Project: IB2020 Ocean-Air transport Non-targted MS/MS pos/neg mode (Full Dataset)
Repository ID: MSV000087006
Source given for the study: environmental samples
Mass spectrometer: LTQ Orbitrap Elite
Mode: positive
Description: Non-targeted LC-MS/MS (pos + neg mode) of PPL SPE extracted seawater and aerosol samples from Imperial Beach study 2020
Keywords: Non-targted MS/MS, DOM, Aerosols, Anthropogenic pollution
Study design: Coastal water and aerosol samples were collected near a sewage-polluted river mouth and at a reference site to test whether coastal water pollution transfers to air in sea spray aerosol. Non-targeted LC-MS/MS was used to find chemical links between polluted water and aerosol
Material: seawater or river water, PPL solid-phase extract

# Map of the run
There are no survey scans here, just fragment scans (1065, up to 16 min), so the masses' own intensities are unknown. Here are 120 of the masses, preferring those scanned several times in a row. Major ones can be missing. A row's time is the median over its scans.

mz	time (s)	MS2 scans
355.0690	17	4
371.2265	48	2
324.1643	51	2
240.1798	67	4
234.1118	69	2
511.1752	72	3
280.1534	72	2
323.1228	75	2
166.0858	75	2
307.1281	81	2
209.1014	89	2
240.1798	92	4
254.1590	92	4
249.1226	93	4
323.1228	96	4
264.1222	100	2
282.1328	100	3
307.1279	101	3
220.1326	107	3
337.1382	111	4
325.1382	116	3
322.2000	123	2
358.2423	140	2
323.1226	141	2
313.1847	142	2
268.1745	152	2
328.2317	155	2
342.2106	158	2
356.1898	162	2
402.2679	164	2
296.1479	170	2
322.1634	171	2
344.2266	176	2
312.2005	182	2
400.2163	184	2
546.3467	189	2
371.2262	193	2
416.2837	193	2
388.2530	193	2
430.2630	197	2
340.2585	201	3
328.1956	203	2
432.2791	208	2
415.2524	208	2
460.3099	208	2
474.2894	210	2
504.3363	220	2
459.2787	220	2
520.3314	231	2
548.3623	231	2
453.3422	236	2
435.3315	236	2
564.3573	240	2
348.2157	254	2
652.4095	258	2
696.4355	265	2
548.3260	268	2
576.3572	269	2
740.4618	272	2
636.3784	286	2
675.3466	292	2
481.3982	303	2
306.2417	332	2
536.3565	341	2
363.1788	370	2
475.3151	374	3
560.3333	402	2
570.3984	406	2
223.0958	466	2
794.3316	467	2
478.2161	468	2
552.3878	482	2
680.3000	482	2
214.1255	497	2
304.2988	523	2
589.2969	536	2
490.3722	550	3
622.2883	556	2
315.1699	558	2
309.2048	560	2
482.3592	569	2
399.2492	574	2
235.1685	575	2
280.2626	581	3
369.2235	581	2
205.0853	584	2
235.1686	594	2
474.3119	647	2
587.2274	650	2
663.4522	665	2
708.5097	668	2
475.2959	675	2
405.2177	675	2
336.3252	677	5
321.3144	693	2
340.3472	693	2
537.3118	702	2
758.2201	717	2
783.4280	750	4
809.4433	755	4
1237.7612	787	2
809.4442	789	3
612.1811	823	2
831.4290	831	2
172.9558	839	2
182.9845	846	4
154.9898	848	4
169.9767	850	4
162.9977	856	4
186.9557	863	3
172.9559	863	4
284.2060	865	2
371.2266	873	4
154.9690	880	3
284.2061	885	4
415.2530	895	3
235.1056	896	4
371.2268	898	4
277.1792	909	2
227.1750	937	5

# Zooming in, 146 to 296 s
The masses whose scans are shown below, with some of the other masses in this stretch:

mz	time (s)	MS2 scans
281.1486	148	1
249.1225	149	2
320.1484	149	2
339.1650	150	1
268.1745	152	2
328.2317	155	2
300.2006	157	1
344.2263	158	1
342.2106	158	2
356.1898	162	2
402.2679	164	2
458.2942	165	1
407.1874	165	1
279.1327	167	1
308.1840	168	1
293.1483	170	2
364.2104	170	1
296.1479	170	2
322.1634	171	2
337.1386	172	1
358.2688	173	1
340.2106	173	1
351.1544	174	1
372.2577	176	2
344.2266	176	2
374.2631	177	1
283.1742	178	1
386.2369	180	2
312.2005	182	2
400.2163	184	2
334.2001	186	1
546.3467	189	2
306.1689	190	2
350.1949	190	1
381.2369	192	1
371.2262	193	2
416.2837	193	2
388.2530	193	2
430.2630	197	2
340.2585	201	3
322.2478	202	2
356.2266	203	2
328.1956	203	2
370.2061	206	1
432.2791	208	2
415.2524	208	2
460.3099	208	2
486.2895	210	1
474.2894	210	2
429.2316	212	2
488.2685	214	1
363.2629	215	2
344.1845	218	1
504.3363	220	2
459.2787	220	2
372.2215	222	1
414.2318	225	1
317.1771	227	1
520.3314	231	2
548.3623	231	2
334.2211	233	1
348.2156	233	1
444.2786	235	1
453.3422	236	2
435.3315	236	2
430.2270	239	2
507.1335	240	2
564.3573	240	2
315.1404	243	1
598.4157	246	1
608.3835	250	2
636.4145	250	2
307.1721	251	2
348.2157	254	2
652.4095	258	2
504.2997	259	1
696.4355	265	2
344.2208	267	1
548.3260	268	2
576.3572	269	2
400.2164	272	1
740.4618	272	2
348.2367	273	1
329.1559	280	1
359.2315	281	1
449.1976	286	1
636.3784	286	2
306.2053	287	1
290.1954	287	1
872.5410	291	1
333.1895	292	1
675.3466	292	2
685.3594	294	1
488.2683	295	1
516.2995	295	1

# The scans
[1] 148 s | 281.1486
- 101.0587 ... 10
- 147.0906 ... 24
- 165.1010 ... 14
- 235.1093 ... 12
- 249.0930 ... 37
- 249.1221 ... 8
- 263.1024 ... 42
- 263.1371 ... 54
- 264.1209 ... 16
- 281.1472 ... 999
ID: Ion formula probably C14H21N2O4+.
Peak formulas, by exact mass:
- 101.0587 C5H9O2+ (C9H12N2O2 lost)
- 147.0906 C9H11N2+ (C5H10O4 lost)
- 165.1010 C9H13N2O+ (C5H8O3 lost)
- 249.1221 C13H17N2O3+ (CH4O lost)
- 263.1371 C14H19N2O3+ (H2O lost)
- 264.1209 C14H18NO4+ (NH3 lost)
- 281.1472 C14H21N2O4+ (precursor)

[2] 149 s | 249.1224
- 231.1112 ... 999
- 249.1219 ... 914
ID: C13H17N2O3+; most likely C13H16N2O3 as [M+H]+. No structure assigned. A better scan would help confirm this.
Peak formulas, by exact mass:
- 231.1112 C13H15N2O2+ (H2O lost)
- 249.1219 C13H17N2O3+ (precursor)

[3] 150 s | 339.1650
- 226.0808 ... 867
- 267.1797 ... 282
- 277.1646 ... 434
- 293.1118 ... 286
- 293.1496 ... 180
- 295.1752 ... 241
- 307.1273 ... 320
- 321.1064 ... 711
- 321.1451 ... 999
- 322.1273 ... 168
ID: Precursor loses CO2 to 295.1752. No confident formula. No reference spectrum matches.

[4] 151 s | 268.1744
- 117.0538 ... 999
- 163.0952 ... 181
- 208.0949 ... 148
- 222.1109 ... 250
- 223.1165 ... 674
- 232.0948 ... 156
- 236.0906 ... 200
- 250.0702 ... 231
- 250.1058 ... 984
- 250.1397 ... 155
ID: Ion formula C11H26NO6+; adduct and structure open. A better scan would help confirm this.

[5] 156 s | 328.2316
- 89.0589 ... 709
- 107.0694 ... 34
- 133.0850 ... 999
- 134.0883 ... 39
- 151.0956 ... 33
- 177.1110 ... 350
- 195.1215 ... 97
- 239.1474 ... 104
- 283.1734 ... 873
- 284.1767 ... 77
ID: [M+NH4]+ of C14H30O7; best candidate, uncertain: CCOCCOCCOCCOCCOCCOCCO. Likely class: Organooxygen compounds.
Peak formulas, by exact mass:
- 89.0589 C4H9O2+
- 133.0850 C6H13O3+
- 177.1110 C8H17O4+
- 195.1215 C8H19O5+ (C6H15NO2 lost)
- 239.1474 C10H23O6+ (C4H11NO lost)
- 283.1734 C12H27O7+ (C2H7N lost)
Candidates for C14H30O7 [M+NH4]+, with the chance of each:
- CCOCCOCCOCCOCCOCCOCCO (0.63)
- not listed (0.37)

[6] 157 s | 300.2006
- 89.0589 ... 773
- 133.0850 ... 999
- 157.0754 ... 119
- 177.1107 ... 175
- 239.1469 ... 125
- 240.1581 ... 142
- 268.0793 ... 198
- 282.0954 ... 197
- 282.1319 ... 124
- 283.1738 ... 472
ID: [M+NH4]+ of C12H26O7; a weak lead is Hexaethylene glycol, OCCOCCOCCOCCOCCOCCO or something close to it. A better scan would help confirm this.
Peak formulas, by exact mass:
- 89.0589 C4H9O2+
- 133.0850 C6H13O3+
- 239.1469 C10H23O6+ (C2H7NO lost)
- 283.1738 C12H27O7+ (NH3 lost)
Candidates for C12H26O7 [M+NH4]+, with the chance of each:
- Hexaethylene glycol, OCCOCCOCCOCCOCCOCCO (0.24)
- not listed (0.76)

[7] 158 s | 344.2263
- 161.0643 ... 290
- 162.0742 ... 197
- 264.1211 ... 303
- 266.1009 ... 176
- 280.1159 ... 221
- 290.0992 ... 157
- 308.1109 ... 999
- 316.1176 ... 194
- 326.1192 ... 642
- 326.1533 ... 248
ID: Ion formula probably C14H34NO8+. A better scan would help confirm this.

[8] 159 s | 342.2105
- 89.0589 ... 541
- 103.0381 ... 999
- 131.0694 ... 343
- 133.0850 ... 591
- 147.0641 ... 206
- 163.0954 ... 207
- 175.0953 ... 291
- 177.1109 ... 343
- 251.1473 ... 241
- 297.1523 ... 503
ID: [M+NH4]+ of C14H28O8; a weak lead is CCOC(=O)COCCOCCOCCOCCOCCO or something close to it.
Peak formulas, by exact mass:
- 89.0589 C4H9O2+
- 103.0381 C4H7O3+
- 131.0694 C6H11O3+
- 133.0850 C6H13O3+
- 147.0641 C6H11O4+
- 163.0954 C7H15O4+ (C7H17NO4 lost)
- 175.0953 C8H15O4+
- 177.1109 C8H17O4+ (C6H15NO4 lost)
- 251.1473 C11H23O6+ (C3H9NO2 lost)
- 297.1523 C12H25O8+ (C2H7N lost)
Candidates for C14H28O8 [M+NH4]+, with the chance of each:
- CCOC(=O)COCCOCCOCCOCCOCCO (0.42)
- not listed (0.58)

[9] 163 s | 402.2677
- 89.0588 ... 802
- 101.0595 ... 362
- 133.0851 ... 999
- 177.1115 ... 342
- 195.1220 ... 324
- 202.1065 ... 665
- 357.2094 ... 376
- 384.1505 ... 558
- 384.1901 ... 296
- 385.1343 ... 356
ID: Ion formula probably C17H40NO9+.
Peak formulas, by exact mass:
- 89.0588 C4H9O2+
- 101.0595 C5H9O2+
- 133.0851 C6H13O3+
- 177.1115 C8H17O4+
- 195.1220 C8H19O5+
- 202.1065 C9H16NO4+
- 357.2094 C15H33O9+ (C2H7N lost)

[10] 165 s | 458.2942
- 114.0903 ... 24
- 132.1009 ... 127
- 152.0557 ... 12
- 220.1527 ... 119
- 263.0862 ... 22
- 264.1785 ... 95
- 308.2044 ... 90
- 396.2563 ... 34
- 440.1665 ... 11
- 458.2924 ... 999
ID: Ion formula probably C20H44NO10+.
Peak formulas, by exact mass:
- 114.0903 C6H12NO+
- 132.1009 C6H14NO2+
- 220.1527 C10H22NO4+
- 264.1785 C12H26NO5+ (C8H18O5 lost)
- 308.2044 C14H30NO6+ (C6H14O4 lost)
- 396.2563 C18H38NO8+ (C2H6O2 lost)
- 458.2924 C20H44NO10+ (precursor)
Candidates for C20H43NO10 [M+H]+, with the chance of each:
- OCCOCCNCCOCCOCCOCCOCCOCCOCCOCCO (0.24)
- OCCOCCOCCOCCNCCOCCOCCOCCOCCOCCO (0.09)
- OCCOCCOCCOCCN(CCOCCO)CCOCCOCCOCCO (in silico) (0.03)
- not listed (0.64)

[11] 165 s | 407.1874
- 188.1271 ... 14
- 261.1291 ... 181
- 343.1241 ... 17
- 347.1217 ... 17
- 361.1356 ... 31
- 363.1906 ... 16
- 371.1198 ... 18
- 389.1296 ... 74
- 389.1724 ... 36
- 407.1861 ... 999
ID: Likely calcium adduct ion: CaC16H35N2O5S+.

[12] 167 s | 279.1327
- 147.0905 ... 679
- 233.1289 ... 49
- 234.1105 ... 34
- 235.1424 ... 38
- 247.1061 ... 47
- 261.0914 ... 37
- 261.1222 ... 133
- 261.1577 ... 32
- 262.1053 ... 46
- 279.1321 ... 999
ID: Likely alpha-ribazole, Cc1cc2ncn(C3OC(CO)C(O)C3O)c2cc1C (C14H18N2O4, [M+H]+). Likely class: Nucleoside and nucleotide analogues.
Peak formulas, by exact mass:
- 147.0905 C9H11N2+ from *n1cnc2cc(C)c(C)cc21
- 234.1105 C13H16NO3+ (CH3NO lost)
- 235.1424 C13H19N2O2+ (CO2 lost)
- 247.1061 C13H15N2O3+ (CH4O lost)
- 261.1222 C14H17N2O3+ (H2O lost)
- 262.1053 C14H16NO4+ (NH3 lost)
- 279.1321 C14H19N2O4+ (precursor)
Candidates for C14H18N2O4 [M+H]+, with the chance of each:
- alpha-ribazole, Cc1cc2ncn(C3OC(CO)C(O)C3O)c2cc1C (0.79)
- not listed (0.21)

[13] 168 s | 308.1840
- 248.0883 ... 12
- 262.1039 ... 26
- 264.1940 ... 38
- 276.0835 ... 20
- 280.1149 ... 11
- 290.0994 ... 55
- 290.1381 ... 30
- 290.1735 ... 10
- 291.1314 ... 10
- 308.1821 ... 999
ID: Likely metal adduct ion. A better scan would help confirm this.

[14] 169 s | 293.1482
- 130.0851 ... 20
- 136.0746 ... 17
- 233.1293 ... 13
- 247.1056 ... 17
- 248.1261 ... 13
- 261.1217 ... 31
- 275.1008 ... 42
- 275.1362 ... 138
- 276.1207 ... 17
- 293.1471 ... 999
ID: Ion formula probably C15H21N2O4+.
Peak formulas, by exact mass:
- 130.0851 C6H12NO2+ (C9H9NO2 lost)
- 136.0746 C8H10NO+ (C7H11NO3 lost)
- 247.1056 C13H15N2O3+ (C2H6O lost)
- 248.1261 C14H18NO3+ (CH3NO lost)
- 261.1217 C14H17N2O3+ (CH4O lost)
- 275.1362 C15H19N2O3+ (H2O lost)
- 276.1207 C15H18NO4+ (NH3 lost)
- 293.1471 C15H21N2O4+ (precursor)

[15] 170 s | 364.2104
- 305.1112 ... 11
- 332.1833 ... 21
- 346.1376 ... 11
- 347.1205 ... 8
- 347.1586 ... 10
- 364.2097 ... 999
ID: Ion formula C20H30NO5+; adduct and structure open. A better scan would help confirm this.

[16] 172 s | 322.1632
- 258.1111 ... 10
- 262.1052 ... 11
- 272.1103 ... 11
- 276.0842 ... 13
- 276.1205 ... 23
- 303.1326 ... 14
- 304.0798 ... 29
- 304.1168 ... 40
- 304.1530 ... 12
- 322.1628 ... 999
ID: Precursor loses C2H6O to 276.1205. No confident formula. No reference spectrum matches.

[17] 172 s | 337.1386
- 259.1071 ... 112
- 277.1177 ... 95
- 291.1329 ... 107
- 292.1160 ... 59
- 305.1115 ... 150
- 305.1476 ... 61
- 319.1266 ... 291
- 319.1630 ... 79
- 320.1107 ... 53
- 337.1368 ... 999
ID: Ion formula probably C16H21N2O6+.
Peak formulas, by exact mass:
- 291.1329 C15H19N2O4+ (CH2O2 lost)
- 292.1160 C15H18NO5+ (CH3NO lost)
- 305.1115 C15H17N2O5+ (CH4O lost)
- 319.1266 C16H19N2O5+ (H2O lost)
- 320.1107 C16H18NO6+ (NH3 lost)
- 337.1368 C16H21N2O6+ (precursor)

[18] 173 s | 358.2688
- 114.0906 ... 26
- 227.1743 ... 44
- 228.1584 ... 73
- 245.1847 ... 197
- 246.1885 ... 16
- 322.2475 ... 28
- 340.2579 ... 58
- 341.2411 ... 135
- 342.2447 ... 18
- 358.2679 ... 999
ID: Likely 6-[6-(6-aminohexanoylamino)hexanoylamino]hexanoic acid, NCCCCCC(=O)NCCCCCC(=O)NCCCCCC(=O)O (C18H35N3O4, [M+H]+).
Peak formulas, by exact mass:
- 114.0906 C6H12NO+ from *C(=O)CCCCCN
- 227.1743 C12H23N2O2+ from *C(=O)CCCCCNC(=O)CCCCCN
- 228.1584 C12H22NO3+ from *CCCCCC(=O)NCCCCCC(=O)O
- 245.1847 C12H25N2O3+ from *NCCCCCC(=O)NCCCCCC(=O)O
- 322.2475 C18H32N3O2+ (2 H2O lost)
- 340.2579 C18H34N3O3+ (H2O lost)
- 341.2411 C18H33N2O4+ (NH3 lost)
- 358.2679 C18H36N3O4+ (precursor)
Candidates for C18H35N3O4 [M+H]+, with the chance of each:
- 6-[6-(6-aminohexanoylamino)hexanoylamino]hexanoic acid, NCCCCCC(=O)NCCCCCC(=O)NCCCCCC(=O)O (0.78)
- not listed (0.22)

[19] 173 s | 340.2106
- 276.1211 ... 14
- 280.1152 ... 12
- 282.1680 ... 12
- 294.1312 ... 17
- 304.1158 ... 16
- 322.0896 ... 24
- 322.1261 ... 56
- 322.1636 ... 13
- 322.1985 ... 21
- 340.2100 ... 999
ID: Likely calcium adduct ion: CaC12H34N3O5+.

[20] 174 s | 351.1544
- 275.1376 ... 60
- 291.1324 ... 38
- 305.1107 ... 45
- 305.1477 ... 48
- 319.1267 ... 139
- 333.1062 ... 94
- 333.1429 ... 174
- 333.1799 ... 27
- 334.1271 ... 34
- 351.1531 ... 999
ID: Ion formula probably C17H23N2O6+.
Peak formulas, by exact mass:
- 275.1376 C15H19N2O3+ (C2H4O3 lost)
- 291.1324 C15H19N2O4+ (C2H4O2 lost)
- 305.1107 C15H17N2O5+ (C2H6O lost)
- 305.1477 C16H21N2O4+ (CH2O2 lost)
- 319.1267 C16H19N2O5+ (CH4O lost)
- 333.1429 C17H21N2O5+ (H2O lost)
- 334.1271 C17H20NO6+ (NH3 lost)
- 351.1531 C17H23N2O6+ (precursor)

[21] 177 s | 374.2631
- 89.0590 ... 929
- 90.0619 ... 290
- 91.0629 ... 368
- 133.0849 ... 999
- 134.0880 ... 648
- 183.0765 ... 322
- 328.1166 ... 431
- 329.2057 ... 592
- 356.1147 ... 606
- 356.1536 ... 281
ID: Fragments with one fitting formula: 133.0849 C6H13O3+, 89.0590 C4H9O2+. Commonly read as 133.0849 (polyethylene glycol unit), 89.0590 (polyethylene glycol unit), though other structures fit. No confident formula. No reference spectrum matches.

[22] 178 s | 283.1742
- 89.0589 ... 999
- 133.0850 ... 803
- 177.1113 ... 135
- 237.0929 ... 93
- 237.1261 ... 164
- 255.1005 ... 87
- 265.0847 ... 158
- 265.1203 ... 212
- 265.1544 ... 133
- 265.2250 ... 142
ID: Fragments with one fitting formula: 133.0850 C6H13O3+, 89.0589 C4H9O2+. Commonly read as 133.0850 (polyethylene glycol unit), 89.0589 (polyethylene glycol unit), though other structures fit. Formula candidates: C12H27O7+, score 0.29. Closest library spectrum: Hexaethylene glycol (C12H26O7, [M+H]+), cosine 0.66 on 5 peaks; too weak to name it.

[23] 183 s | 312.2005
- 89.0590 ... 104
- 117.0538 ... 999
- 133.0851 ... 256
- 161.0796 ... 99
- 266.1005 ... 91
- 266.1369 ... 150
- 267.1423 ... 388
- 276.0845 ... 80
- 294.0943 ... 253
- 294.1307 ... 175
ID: C13H30NO7+; most likely C13H26O7 as [M+NH4]+. No structure assigned. A better scan would help confirm this.
Peak formulas, by exact mass:
- 89.0590 C4H9O2+
- 117.0538 C5H9O3+
- 133.0851 C6H13O3+ (C7H17NO4 lost)
- 161.0796 C7H13O4+
- 267.1423 C11H23O7+ (C2H7N lost)
Candidates for C13H26O7 [M+NH4]+, with the chance of each:
- CCOCCOCCOCCOCCOCC(=O)OC (0.11)
- CCOC(=O)CCOCCOCCOCCOCCO (0.07)
- not listed (0.82)

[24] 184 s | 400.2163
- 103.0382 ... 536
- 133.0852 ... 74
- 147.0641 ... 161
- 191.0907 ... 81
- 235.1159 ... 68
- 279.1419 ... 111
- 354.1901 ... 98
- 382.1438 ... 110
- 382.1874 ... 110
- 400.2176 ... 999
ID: Formula candidates: C16H34NO10+, score 0.56. Under C16H34NO10+: assigned ions: 279.1419 C12H23O7+, 235.1159 C10H19O6+, 191.0907 C8H15O5+, 147.0641 C6H11O4+, 133.0852 C6H13O3+, 103.0382 C4H7O3+. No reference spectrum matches.

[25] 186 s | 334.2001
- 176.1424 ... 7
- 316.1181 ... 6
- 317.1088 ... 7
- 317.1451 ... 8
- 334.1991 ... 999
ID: Ion formula C19H28NO4+; adduct and structure open. A better scan would help confirm this.

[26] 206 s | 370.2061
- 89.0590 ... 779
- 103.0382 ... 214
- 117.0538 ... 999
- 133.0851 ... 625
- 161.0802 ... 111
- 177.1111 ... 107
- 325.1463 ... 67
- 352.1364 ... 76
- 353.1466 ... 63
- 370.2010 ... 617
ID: Formula candidates: C15H32NO9+, score 0.77. Under C15H32NO9+: peaks explained: 325.1463 C13H25O9+, 177.1111 C8H17O4+, 161.0802 C7H13O4+, 133.0851 C6H13O3+, 117.0538 C5H9O3+, 103.0382 C4H7O3+, 89.0590 C4H9O2+. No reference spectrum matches.

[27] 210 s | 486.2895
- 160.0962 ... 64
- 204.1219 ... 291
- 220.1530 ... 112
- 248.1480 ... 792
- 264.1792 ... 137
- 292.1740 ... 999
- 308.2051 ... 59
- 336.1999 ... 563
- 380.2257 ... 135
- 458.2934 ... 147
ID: Ion formula probably C21H44NO11+.
Peak formulas, by exact mass:
- 160.0962 C7H14NO3+
- 204.1219 C9H18NO4+
- 220.1530 C10H22NO4+
- 248.1480 C11H22NO5+
- 264.1792 C12H26NO5+
- 292.1740 C13H26NO6+ (C8H18O5 lost)
- 308.2051 C14H30NO6+ (C7H14O5 lost)
- 336.1999 C15H30NO7+ (C6H14O4 lost)
- 380.2257 C17H34NO8+ (C4H10O3 lost)
- 458.2934 C20H44NO10+ (CO lost)
Candidates for C21H43NO11 [M+H]+, with the chance of each:
- O=CN(CCOCCOCCOCCOCCO)CCOCCOCCOCCOCCO (in silico) (0.10)
- O=CN(CCOCCOCCOCCO)CCOCCOCCOCCOCCOCCO (in silico) (0.03)
- not listed (0.87)

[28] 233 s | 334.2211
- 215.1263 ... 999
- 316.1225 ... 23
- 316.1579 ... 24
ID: C16H32NO6+; most likely C16H28O6 as [M+NH4]+. No structure assigned.
Peak formulas, by exact mass:
- 215.1263 C11H19O4+ (C5H13NO2 lost)

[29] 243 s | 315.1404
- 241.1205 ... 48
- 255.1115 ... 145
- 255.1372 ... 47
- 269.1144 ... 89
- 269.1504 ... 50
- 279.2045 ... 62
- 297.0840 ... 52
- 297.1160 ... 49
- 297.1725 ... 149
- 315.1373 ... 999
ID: Likely calcium adduct ion: CaC13H27N2O2S+.

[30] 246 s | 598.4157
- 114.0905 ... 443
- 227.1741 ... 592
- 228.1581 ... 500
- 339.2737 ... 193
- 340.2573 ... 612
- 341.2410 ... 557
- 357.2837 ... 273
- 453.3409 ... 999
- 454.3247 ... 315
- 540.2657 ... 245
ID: C30H56N5O7+; most likely C30H55N5O7 as [M+H]+. No structure assigned.
Peak formulas, by exact mass:
- 114.0905 C6H12NO+
- 227.1741 C12H23N2O2+
- 228.1581 C12H22NO3+
- 339.2737 C18H35N4O2+
- 340.2573 C18H34N3O3+
- 341.2410 C18H33N2O4+
- 357.2837 C18H37N4O3+
- 453.3409 C24H45N4O4+ (C6H11NO3 lost)
- 454.3247 C24H44N3O5+ (C6H12N2O2 lost)
Candidates for C30H55N5O7 [M+H]+, with the chance of each:
- NC(=O)CCCCCNC(=O)CCCCCNC(=O)CCCCCNC(=O)CCCCCNC(=O)CCCCC(=O)O (in silico) (0.10)
- not listed (0.90)

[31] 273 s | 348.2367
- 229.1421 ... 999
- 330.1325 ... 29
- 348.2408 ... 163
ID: C17H34NO6+; most likely C17H30O6 as [M+NH4]+. No structure assigned.
Peak formulas, by exact mass:
- 229.1421 C12H21O4+ (C5H13NO2 lost)
Candidates for C17H30O6 [M+NH4]+, with the chance of each:
- (3-butanoyloxy-2-pentanoyloxypropyl) pentanoate, CCCCC(=O)OCC(COC(=O)CCC)OC(=O)CCCC (0.13)
- not listed (0.87)

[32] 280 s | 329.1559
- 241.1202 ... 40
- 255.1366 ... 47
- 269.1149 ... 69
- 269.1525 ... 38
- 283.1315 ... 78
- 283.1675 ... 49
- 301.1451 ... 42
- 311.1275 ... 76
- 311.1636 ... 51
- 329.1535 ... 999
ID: Ion formula probably C14H26NaO7+. A better scan would help confirm this.

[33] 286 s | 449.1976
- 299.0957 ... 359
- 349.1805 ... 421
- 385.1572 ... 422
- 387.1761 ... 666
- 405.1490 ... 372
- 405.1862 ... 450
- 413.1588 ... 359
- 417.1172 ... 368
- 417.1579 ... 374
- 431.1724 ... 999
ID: Ion formula probably C18H34NaO11+. Another ion of the same compound would help confirm this.

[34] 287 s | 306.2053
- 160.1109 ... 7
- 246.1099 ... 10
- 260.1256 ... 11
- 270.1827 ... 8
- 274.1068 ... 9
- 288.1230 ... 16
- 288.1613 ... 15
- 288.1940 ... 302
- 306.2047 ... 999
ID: C18H28NO3+; most likely C18H27NO3 as [M+H]+. No structure assigned.
Peak formulas, by exact mass:
- 288.1940 C18H26NO2+ (H2O lost)
- 306.2047 C18H28NO3+ (precursor)
Candidates for C18H27NO3 [M+H]+, with the chance of each:
- Preubetain E, CN1C(CCCCCC(=O)O)CC(O)C1Cc1ccccc1 (0.10)
- CCCCCC(O)C=CCNC(Cc1ccccc1)C(=O)O (0.03)
- CC(CCC(=O)O)C1CCC2C3CCC(=O)NC3=CCC12C (0.03)
- not listed (0.84)

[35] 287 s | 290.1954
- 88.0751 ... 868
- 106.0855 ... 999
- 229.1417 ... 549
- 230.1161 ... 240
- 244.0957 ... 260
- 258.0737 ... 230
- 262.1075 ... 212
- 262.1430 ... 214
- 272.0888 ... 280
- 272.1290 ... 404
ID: Ion formula C14H28NO5+; adduct and structure open. A better scan would help confirm this.

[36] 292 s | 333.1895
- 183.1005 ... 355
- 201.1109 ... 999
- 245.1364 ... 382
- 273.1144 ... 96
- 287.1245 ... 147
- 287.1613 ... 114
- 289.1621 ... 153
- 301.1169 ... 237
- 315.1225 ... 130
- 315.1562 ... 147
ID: C16H29O7+; most likely C16H28O7 as [M+H]+. No structure assigned. A better scan would help confirm this.
Peak formulas, by exact mass:
- 183.1005 C10H15O3+ (C6H14O4 lost)
- 201.1109 C10H17O4+ (C6H12O3 lost)
- 245.1364 C12H21O5+ (C4H8O2 lost)
- 289.1621 C14H25O6+ (C2H4O lost)
Candidates for C16H28O7 [M+H]+, with the chance of each:
- O=C1CCCCCCC(=O)OCCOCCOCCOCCO1 (in silico) (0.13)
- not listed (0.87)

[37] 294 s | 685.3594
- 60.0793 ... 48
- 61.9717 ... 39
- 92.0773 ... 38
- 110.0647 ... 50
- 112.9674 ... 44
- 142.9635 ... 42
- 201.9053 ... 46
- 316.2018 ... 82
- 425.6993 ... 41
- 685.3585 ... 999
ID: Ion formula probably C29H58NaO16+. Another ion of the same compound would help confirm this.

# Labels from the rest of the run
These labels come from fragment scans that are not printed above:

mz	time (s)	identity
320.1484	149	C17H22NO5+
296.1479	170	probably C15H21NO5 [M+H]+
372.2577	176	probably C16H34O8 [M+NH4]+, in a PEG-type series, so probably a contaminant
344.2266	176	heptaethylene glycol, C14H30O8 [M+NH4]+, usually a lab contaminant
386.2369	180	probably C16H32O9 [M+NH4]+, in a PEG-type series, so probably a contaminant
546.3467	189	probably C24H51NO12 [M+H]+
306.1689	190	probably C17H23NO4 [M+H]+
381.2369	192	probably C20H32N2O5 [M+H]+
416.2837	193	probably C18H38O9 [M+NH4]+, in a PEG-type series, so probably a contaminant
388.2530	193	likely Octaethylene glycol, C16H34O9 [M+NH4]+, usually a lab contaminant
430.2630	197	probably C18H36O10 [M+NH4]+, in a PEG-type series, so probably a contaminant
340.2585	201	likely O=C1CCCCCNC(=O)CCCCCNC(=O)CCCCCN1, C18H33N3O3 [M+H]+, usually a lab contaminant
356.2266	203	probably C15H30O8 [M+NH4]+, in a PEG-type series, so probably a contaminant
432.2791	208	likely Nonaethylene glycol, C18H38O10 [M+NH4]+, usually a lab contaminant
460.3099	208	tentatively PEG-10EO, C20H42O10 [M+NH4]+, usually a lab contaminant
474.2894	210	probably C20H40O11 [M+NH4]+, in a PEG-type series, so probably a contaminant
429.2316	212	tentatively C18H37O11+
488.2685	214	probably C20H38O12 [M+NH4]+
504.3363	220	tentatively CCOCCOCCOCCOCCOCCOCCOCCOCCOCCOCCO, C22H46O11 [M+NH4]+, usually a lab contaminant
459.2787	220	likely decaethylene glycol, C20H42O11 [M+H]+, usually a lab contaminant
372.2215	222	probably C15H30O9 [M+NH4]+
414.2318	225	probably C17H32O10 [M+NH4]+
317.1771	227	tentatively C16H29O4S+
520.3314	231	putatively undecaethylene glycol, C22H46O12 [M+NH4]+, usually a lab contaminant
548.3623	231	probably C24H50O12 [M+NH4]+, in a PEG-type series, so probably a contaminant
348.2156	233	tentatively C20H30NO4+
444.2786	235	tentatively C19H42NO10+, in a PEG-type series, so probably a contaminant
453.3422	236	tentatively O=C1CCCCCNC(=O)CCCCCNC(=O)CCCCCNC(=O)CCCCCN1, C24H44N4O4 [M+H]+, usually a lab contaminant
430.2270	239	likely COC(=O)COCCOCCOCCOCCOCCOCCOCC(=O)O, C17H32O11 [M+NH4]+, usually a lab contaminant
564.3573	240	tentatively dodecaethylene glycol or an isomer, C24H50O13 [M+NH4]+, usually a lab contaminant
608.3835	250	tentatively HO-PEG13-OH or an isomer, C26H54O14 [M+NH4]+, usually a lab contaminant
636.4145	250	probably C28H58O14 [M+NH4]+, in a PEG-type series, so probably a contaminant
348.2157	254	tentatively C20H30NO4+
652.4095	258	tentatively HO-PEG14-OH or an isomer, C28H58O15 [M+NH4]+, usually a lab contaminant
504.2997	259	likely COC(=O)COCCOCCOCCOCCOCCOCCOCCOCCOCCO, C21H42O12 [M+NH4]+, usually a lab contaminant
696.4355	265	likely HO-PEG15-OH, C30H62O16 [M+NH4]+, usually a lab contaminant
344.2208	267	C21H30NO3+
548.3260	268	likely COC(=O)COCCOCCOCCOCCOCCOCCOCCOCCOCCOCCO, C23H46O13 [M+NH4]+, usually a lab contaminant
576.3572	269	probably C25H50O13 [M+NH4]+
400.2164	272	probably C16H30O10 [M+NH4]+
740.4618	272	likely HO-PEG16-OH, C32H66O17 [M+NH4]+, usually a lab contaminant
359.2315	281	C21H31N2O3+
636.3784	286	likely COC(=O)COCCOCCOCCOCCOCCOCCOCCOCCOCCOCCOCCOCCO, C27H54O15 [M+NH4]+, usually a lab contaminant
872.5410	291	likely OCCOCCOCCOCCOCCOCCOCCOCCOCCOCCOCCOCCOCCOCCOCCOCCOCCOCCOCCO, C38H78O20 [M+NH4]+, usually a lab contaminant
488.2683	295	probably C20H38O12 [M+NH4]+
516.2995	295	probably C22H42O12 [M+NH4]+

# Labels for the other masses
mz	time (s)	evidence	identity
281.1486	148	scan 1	tentatively C14H21N2O4+
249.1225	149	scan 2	probably C13H16N2O3 [M+H]+
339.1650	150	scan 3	no label
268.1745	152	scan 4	probably C11H26NO6+, in a PEG-type series, so probably a contaminant
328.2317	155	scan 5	tentatively CCOCCOCCOCCOCCOCCOCCO, C14H30O7 [M+NH4]+, usually a lab contaminant
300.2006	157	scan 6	tentatively Hexaethylene glycol or an isomer, C12H26O7 [M+NH4]+, usually a lab contaminant
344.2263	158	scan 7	tentatively C14H34NO8+, in a PEG-type series, so probably a contaminant
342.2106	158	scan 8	tentatively CCOC(=O)COCCOCCOCCOCCOCCO or an isomer, C14H28O8 [M+NH4]+, usually a lab contaminant
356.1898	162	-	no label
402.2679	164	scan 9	tentatively C17H40NO9+
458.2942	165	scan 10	tentatively C20H44NO10+
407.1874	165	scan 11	probably a calcium adduct ion
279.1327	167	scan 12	likely alpha-ribazole, C14H18N2O4 [M+H]+
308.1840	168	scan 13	probably a metal adduct ion
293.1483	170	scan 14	tentatively C15H21N2O4+
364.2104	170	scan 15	probably C20H30NO5+
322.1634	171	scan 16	no label
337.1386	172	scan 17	tentatively C16H21N2O6+
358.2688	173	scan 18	likely 6-[6-(6-aminohexanoylamino)hexanoylamino]hexanoic acid, C18H35N3O4 [M+H]+, usually a lab contaminant
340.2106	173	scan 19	probably a calcium adduct ion
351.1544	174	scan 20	tentatively C17H23N2O6+
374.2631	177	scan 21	no label
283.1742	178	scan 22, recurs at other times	no label (perhaps background, or a peak's tail)
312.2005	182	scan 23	probably C13H26O7 [M+NH4]+, in a PEG-type series, so probably a contaminant
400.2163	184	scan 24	no label
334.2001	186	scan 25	probably C19H28NO4+
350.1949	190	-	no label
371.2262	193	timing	probably [M+H]+ of the molecule that gives 388.2530 (likely Octaethylene glycol), usually a lab contaminant
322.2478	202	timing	probably [M+H-H2O]+ of the molecule that gives 340.2585 (likely O=C1CCCCCNC(=O)CCCCCNC(=O)CCCCCN1), usually a lab contaminant
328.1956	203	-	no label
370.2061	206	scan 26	no label
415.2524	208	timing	probably [M+H]+ of the molecule that gives 432.2791 (likely Nonaethylene glycol), usually a lab contaminant
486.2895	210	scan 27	tentatively C21H44NO11+
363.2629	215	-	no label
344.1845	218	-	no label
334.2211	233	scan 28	probably C16H28O6 [M+NH4]+
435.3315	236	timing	probably [M+H-H2O]+ of the molecule that gives 453.3422 (tentatively O=C1CCCCCNC(=O)CCCCCNC(=O)CCCCCNC(=O)CCCCCN1), usually a lab contaminant
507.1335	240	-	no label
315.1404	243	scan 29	probably a calcium adduct ion
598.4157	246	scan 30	probably C30H55N5O7 [M+H]+
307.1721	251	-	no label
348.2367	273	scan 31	probably C17H30O6 [M+NH4]+
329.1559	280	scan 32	tentatively C14H26NaO7+
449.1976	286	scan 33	tentatively C18H34NaO11+
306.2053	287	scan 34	probably C18H27NO3 [M+H]+
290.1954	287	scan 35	probably C14H28NO5+
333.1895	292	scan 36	probably C16H28O7 [M+H]+
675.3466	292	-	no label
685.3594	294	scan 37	tentatively C29H58NaO16+

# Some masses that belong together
- At 193 s, 2 masses probably come from one molecule, likely Octaethylene glycol (C16H34O9), usually a lab contaminant: 388.2530 [M+NH4]+ and 371.2262 [M+H]+.
- At 201 s, 2 masses probably come from one molecule, likely O=C1CCCCCNC(=O)CCCCCNC(=O)CCCCCN1 (C18H33N3O3), usually a lab contaminant: 340.2585 [M+H]+ and 322.2478 [M+H-H2O]+.
- At 208 s, 2 masses probably come from one molecule, likely Nonaethylene glycol (C18H38O10), usually a lab contaminant: 432.2791 [M+NH4]+ and 415.2524 [M+H]+.
- At 236 s, 2 masses probably come from one molecule, tentatively O=C1CCCCCNC(=O)CCCCCNC(=O)CCCCCNC(=O)CCCCCN1 (C24H44N4O4), usually a lab contaminant: 453.3422 [M+H]+ and 435.3315 [M+H-H2O]+.